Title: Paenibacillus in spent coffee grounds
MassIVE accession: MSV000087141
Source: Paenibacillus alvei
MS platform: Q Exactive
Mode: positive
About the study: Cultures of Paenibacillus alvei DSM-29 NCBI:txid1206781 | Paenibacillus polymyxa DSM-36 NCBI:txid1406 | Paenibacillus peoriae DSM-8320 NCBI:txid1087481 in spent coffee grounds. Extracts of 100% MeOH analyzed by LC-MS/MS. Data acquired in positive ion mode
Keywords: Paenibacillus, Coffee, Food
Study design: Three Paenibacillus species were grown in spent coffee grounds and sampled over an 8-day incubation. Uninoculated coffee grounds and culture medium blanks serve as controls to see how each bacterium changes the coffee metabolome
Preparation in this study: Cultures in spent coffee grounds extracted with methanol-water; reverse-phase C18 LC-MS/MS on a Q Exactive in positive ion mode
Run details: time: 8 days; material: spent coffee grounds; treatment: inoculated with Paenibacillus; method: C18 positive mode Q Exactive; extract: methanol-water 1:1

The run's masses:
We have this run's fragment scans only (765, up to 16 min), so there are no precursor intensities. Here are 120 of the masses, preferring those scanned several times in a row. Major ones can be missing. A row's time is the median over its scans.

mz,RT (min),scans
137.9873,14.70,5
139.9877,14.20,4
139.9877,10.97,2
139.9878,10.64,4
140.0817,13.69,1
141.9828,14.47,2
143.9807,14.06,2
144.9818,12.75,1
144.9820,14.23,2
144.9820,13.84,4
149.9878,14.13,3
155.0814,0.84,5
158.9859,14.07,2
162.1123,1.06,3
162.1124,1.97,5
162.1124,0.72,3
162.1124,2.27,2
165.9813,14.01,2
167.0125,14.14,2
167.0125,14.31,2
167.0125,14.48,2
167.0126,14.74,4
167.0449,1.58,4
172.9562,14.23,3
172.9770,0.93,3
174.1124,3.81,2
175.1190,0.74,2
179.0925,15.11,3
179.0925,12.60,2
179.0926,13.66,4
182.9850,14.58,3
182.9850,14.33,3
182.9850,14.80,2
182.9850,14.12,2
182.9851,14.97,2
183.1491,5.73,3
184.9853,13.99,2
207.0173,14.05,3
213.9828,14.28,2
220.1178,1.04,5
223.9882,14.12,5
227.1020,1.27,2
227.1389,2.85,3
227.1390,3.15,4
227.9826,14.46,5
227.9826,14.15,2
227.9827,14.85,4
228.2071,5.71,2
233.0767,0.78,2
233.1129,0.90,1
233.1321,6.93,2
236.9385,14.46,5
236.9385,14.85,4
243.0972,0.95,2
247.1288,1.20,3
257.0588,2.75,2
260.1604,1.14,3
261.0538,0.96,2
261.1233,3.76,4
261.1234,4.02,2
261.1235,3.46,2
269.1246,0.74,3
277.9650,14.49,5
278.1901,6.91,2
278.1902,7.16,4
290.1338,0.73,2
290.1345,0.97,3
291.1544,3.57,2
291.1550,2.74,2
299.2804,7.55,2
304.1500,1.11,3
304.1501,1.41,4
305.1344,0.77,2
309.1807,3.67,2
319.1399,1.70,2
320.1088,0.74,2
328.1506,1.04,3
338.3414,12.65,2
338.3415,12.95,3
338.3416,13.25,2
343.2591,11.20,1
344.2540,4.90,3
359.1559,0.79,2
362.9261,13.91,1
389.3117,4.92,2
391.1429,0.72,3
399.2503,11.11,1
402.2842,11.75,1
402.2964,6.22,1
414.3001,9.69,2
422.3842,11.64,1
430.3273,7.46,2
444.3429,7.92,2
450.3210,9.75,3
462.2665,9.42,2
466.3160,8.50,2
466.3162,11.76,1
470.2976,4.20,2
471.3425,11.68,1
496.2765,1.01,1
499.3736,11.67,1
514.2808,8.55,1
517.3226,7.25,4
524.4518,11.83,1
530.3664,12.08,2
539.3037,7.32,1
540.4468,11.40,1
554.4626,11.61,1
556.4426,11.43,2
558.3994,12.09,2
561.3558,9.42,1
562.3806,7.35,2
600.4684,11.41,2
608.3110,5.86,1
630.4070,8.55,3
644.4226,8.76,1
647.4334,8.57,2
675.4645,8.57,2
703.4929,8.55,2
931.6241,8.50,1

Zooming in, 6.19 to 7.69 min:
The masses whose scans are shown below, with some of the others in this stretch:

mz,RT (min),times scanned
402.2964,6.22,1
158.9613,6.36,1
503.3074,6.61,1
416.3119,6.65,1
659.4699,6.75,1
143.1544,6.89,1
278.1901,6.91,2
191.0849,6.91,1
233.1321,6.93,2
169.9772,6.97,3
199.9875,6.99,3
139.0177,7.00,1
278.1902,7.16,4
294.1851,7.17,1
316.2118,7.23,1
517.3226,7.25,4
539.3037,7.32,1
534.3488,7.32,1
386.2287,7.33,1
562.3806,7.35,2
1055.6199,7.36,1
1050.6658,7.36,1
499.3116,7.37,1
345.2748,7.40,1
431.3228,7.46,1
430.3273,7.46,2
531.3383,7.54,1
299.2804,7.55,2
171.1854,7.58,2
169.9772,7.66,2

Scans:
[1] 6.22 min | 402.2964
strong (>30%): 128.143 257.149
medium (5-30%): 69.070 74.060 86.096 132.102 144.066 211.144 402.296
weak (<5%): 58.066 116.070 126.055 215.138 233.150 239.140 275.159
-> Candidate ion formulas, none certain: C20H40N3O5+ 0.11. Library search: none.

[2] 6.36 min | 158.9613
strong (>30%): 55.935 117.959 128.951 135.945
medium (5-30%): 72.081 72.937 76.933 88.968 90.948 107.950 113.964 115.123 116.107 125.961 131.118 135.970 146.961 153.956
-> Likely salt cluster ion. Estimated probability 0.80.

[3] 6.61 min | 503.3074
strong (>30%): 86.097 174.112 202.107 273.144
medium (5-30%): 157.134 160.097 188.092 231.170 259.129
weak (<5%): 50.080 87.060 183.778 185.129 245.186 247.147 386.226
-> Ion formula probably C23H43N4O8+. Estimated probability 0.56.
Fragment ions: 86.097 C5H12N+; 157.134 C8H17N2O+; 160.097 C7H14NO3+; 174.112 C8H16NO3+; 185.129 C9H17N2O2+; 188.092 C8H14NO4+; 202.107 C9H16NO4+; 231.170 C11H23N2O3+; 259.129 C11H19N2O5+; 273.144 C12H21N2O5+

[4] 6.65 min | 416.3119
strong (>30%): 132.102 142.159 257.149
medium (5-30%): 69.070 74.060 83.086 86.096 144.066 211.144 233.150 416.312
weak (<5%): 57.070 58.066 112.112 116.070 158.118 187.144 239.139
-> Candidate ion formulas, none certain: C21H42N3O5+ 0.43. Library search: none.

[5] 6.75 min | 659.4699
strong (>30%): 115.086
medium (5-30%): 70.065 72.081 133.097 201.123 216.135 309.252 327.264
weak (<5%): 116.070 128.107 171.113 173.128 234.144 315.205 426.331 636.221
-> Formula: undetermined. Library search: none.

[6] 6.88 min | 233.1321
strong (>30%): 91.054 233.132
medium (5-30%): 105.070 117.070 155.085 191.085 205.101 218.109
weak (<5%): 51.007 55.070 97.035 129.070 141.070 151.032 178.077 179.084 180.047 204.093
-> The ion is C18H17+. Estimated probability 1.00.
Fragment ions: 91.054 C7H7+ loss of C11H10; 105.070 C8H9+ loss of C10H8; 117.070 C9H9+ loss of C9H8; 129.070 C10H9+ loss of C8H8; 155.085 C12H11+ loss of C6H6; 191.085 C15H11+ loss of C3H6; 204.093 C16H12+•; 205.101 C16H13+ loss of C2H4; 218.109 C17H14+•; 233.132 C18H17+ precursor

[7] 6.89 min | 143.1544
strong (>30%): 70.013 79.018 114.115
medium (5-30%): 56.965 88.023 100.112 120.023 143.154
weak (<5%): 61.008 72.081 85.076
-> Ion formula probably C8H19N2+. This spectrum alone may not be enough to confirm it. Some main peaks are unassigned, so the spectrum may be mixed.

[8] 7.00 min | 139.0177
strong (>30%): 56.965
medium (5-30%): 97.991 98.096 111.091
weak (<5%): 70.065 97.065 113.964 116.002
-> Likely calcium adduct ion: CaC4H7N2O+. A better scan would help confirm this. Estimated probability 0.90.

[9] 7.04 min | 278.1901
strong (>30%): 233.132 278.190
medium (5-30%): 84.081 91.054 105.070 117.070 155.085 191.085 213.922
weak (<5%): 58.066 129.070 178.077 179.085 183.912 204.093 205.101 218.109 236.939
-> Amitriptyline, C20H23N, [M+H]+, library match (level 2). SMILES CN(C)CCC=C1c2ccccc2CCc2ccccc21 Regioisomers cannot be ruled out by MS2. Belongs to Benzenoids > Dibenzocycloheptenes.
Fragment ions: 58.066 C3H8N+ dimethyliminium; 84.081 C5H10N+ loss of C15H14; 91.054 C7H7+ benzyl/tropylium; 105.070 C8H9+ loss of C12H15N; 117.070 C9H9+ loss of C11H15N; 129.070 C10H9+ loss of C10H15N; 155.085 C12H11+ loss of C8H13N; 179.085 C14H11+ loss of C6H13N; 191.085 C15H11+ loss of C5H13N; 205.101 C16H13+ from *C=C1c2ccccc2CCc2ccccc21; 218.109 C17H14+•; 233.132 C18H17+ loss of C2H7N; 278.190 C20H24N+ precursor

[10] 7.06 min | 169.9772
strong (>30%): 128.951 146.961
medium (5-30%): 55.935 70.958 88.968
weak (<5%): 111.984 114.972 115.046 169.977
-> Likely inorganic or metal-containing ion. Estimated probability 0.80.

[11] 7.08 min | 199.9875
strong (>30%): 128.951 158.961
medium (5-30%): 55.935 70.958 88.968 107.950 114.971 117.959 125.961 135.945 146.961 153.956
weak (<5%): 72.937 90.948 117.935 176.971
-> Likely inorganic or metal-containing ion. Estimated probability 0.80.

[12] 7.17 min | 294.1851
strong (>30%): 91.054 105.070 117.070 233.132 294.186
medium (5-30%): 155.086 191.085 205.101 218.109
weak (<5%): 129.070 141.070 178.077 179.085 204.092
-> The ion is C20H24NO+. Estimated probability 1.00.
Fragment ions: 91.054 C7H7+; 105.070 C8H9+ loss of C12H15NO; 117.070 C9H9+ loss of C11H15NO; 155.086 C12H11+ loss of C8H13NO; 191.085 C15H11+ loss of C5H13NO; 205.101 C16H13+ loss of C4H11NO; 233.132 C18H17+ loss of C2H7NO; 294.186 C20H24NO+ precursor

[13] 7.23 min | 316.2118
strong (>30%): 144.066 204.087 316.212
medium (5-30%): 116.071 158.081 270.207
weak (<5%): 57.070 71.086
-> C16H30NO5+; most likely C16H29NO5 as [M+H]+. No structure assigned. Estimated probability 0.99. Class: Carboxylic acids and derivatives.
Fragment ions: 116.071 C5H10NO2+; 144.066 C6H10NO3+ loss of C10H20O2; 158.081 C7H12NO3+ loss of C9H18O2; 204.087 C8H14NO5+ loss of C8H16; 270.207 C15H28NO3+ loss of CH2O2; 316.212 C16H30NO5+ precursor

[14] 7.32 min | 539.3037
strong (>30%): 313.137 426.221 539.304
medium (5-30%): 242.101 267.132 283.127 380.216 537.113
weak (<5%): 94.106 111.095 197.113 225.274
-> C24H44N4NaO8+; most likely C24H44N4O8 as [M+Na]+. No structure assigned. Estimated probability 0.88. Class: Carboxylic acids and derivatives. This ion alone may not settle the call.
Fragment ions: 197.113 C6H17N2O5+; 242.101 C11H16NO5+; 267.132 C11H20N2NaO4+; 283.127 C11H20N2NaO5+; 313.137 C12H22N2NaO6+; 380.216 C17H31N3NaO5+ loss of C7H13NO3; 426.221 C18H33N3NaO7+ loss of C6H11NO; 539.304 C24H44N4NaO8+ precursor

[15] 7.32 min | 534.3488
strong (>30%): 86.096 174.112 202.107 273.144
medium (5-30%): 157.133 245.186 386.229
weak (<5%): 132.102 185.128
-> Comes out with scan 14, and together they fit one molecule, C24H44N4O8, as [M+Na]+ there and [M+NH4]+ here. So this ion is probably C24H48N5O8+.
Fragment ions: 86.096 C5H12N+; 157.133 C8H17N2O+; 174.112 C8H16NO3+; 185.128 C9H17N2O2+; 202.107 C9H16NO4+; 245.186 C12H25N2O3+; 273.144 C12H21N2O5+; 386.229 C18H32N3O6+ loss of C6H16N2O2

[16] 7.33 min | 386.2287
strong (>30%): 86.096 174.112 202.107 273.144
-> Ion formula probably C18H32N3O6+. Estimated probability 0.63.
Fragment ions: 86.096 C5H12N+; 174.112 C8H16NO3+; 202.107 C9H16NO4+ loss of C9H16N2O2; 273.144 C12H21N2O5+ loss of C6H11NO

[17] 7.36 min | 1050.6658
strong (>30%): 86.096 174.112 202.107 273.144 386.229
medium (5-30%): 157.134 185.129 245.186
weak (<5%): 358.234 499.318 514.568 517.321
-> Formula: undetermined. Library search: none.

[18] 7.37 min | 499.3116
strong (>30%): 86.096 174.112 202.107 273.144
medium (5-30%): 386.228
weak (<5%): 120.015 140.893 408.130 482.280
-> Ion formula probably C24H43N4O7+. This ion alone may not settle the call. Estimated probability 0.84.
Fragment ions: 86.096 C5H12N+; 174.112 C8H16NO3+; 202.107 C9H16NO4+; 273.144 C12H21N2O5+; 386.228 C18H32N3O6+ loss of C6H11NO

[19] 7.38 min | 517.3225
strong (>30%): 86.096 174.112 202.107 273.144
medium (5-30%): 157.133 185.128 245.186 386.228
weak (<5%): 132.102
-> Comes out with scan 14, and the two masses fit one molecule, C24H44N4O8, as [M+Na]+ there and [M+H]+ here. That would make the ion C24H45N4O8+.
Fragment ions: 86.096 C5H12N+; 157.133 C8H17N2O+; 174.112 C8H16NO3+; 185.128 C9H17N2O2+; 202.107 C9H16NO4+; 245.186 C12H25N2O3+; 273.144 C12H21N2O5+; 386.228 C18H32N3O6+ loss of C6H13NO2

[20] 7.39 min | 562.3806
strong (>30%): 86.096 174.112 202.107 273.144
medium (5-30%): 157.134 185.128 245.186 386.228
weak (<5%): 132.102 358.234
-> Formula: undetermined. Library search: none.

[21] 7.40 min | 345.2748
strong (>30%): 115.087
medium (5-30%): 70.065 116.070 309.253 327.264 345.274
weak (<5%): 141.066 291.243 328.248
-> [M+H]+ of C18H36N2O4; a weak lead is 3-hydroxytridecanoyl ornithine, CCCCCCCCCCC(O)CC(=O)NC(CCCN)C(=O)O or something close to it. Estimated probability 0.52. Class: Carboxylic acids and derivatives.
Fragment ions: 70.065 C4H8N+; 115.087 C5H11N2O+; 116.070 C5H10NO2+; 309.253 C18H33N2O2+ loss of 2 H2O; 327.264 C18H35N2O3+ loss of H2O; 345.274 C18H37N2O4+ precursor

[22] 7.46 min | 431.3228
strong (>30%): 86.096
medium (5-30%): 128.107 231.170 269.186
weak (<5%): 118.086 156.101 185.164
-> Ion formula probably C21H43N4O5+. Estimated probability 0.62.
Fragment ions: 86.096 C5H12N+; 128.107 C7H14NO+; 231.170 C11H23N2O3+; 269.186 C14H25N2O3+ loss of C7H18N2O2

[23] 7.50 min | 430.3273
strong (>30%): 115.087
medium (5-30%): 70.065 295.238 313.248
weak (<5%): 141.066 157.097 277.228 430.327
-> C22H44N3O5+; most likely C22H43N3O5 as [M+H]+. No structure assigned. Estimated probability 0.99. Class: Carboxylic acids and derivatives.
Chance of each structure for C22H43N3O5 [M+H]+: CCCCCCCCCC(O)CC(=O)NC(CCCN)C(=O)NC(C(=O)O)C(C)C (in silico) (0.18); other (0.82)
Fragment ions: 70.065 C4H8N+; 115.087 C5H11N2O+; 295.238 C17H31N2O2+ loss of C5H13NO3; 313.248 C17H33N2O3+ loss of C5H11NO2; 430.327 C22H44N3O5+ precursor

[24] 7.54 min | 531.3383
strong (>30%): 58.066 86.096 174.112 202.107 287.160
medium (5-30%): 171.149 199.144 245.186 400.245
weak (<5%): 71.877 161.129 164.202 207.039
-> Candidate ion formulas, none certain: C25H47N4O8+ 0.31. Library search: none.

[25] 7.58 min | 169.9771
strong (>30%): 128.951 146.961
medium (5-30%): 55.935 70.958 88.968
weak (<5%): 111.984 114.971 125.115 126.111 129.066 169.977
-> Likely inorganic or metal-containing ion. Estimated probability 0.80.

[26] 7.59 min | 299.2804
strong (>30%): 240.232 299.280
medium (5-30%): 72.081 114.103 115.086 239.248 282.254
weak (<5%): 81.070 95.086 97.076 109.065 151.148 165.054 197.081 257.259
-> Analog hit: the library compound | CCCCC(=O)NCCCCN=C(N)N | [M+H]+ | delta +84.0939 | +C6H12. Likely C16H34N4O, observed as [M+H]+.
Fragment ions: 72.081 C4H10N+; 97.076 C5H9N2+; 114.103 C5H12N3+ loss of C11H23NO; 115.086 C5H11N2O+ loss of C11H24N2; 239.248 C15H31N2+ loss of CH4N2O; 240.232 C15H30NO+ loss of CH5N3; 257.259 C15H33N2O+ loss of CH2N2; 282.254 C16H32N3O+ loss of NH3; 299.280 C16H35N4O+ precursor

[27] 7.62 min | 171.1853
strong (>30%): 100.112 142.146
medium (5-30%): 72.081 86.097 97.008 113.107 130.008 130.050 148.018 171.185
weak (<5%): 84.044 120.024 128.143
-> C10H23N2+; most likely C10H22N2 as [M+H]+. No structure assigned. Estimated probability 0.73.
Fragment ions: 72.081 C4H10N+ loss of C6H13N; 86.097 C5H12N+ loss of C5H11N; 100.112 C6H14N+ loss of C4H9N; 113.107 C6H13N2+ loss of C4H10; 171.185 C10H23N2+ precursor

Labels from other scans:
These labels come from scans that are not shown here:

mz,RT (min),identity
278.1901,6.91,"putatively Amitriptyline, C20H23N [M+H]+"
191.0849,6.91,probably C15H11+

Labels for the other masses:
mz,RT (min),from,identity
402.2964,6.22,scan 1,no label
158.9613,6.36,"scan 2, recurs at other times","probably a salt cluster ion (perhaps background, or a peak's tail)"
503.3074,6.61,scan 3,tentatively C23H43N4O8+
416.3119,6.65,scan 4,no label
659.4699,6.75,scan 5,no label
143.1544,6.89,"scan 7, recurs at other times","tentatively C8H19N2+ (the spectrum may be mixed) (perhaps background, or a peak's tail)"
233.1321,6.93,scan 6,C18H17+
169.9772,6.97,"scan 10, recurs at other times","probably an inorganic or metal-containing ion (perhaps background, or a peak's tail)"
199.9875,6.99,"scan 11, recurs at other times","probably an inorganic or metal-containing ion (perhaps background, or a peak's tail)"
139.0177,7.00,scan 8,probably a calcium adduct ion
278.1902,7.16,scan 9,"putatively Amitriptyline, C20H23N [M+H]+"
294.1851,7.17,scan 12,C20H24NO+
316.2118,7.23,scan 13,probably C16H29NO5 [M+H]+
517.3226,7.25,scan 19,probably C24H44N4O8 [M+H]+
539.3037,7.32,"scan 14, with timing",probably [M+Na]+ of the molecule that gives 517.3226 (C24H44N4O8)
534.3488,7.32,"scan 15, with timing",probably [M+NH4]+ of the molecule that gives 517.3226 (C24H44N4O8)
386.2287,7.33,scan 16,tentatively C18H32N3O6+
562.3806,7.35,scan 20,no label
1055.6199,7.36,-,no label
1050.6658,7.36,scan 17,no label
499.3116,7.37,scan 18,tentatively C24H43N4O7+
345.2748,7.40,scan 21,"tentatively 3-hydroxytridecanoyl ornithine or an isomer, C18H36N2O4 [M+H]+"
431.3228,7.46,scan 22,tentatively C21H43N4O5+
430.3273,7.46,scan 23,probably C22H43N3O5 [M+H]+
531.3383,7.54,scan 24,no label
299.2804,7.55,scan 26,probably C16H34N4O [M+H]+
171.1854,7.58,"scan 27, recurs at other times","probably C10H22N2 [M+H]+ (perhaps background, or a peak's tail)"
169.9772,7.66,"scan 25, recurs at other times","probably an inorganic or metal-containing ion (perhaps background, or a peak's tail)"

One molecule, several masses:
- At 7.25 min, 3 masses probably come from one molecule, C24H44N4O8: 517.3226 [M+H]+, 539.3037 [M+Na]+ and 534.3488 [M+NH4]+.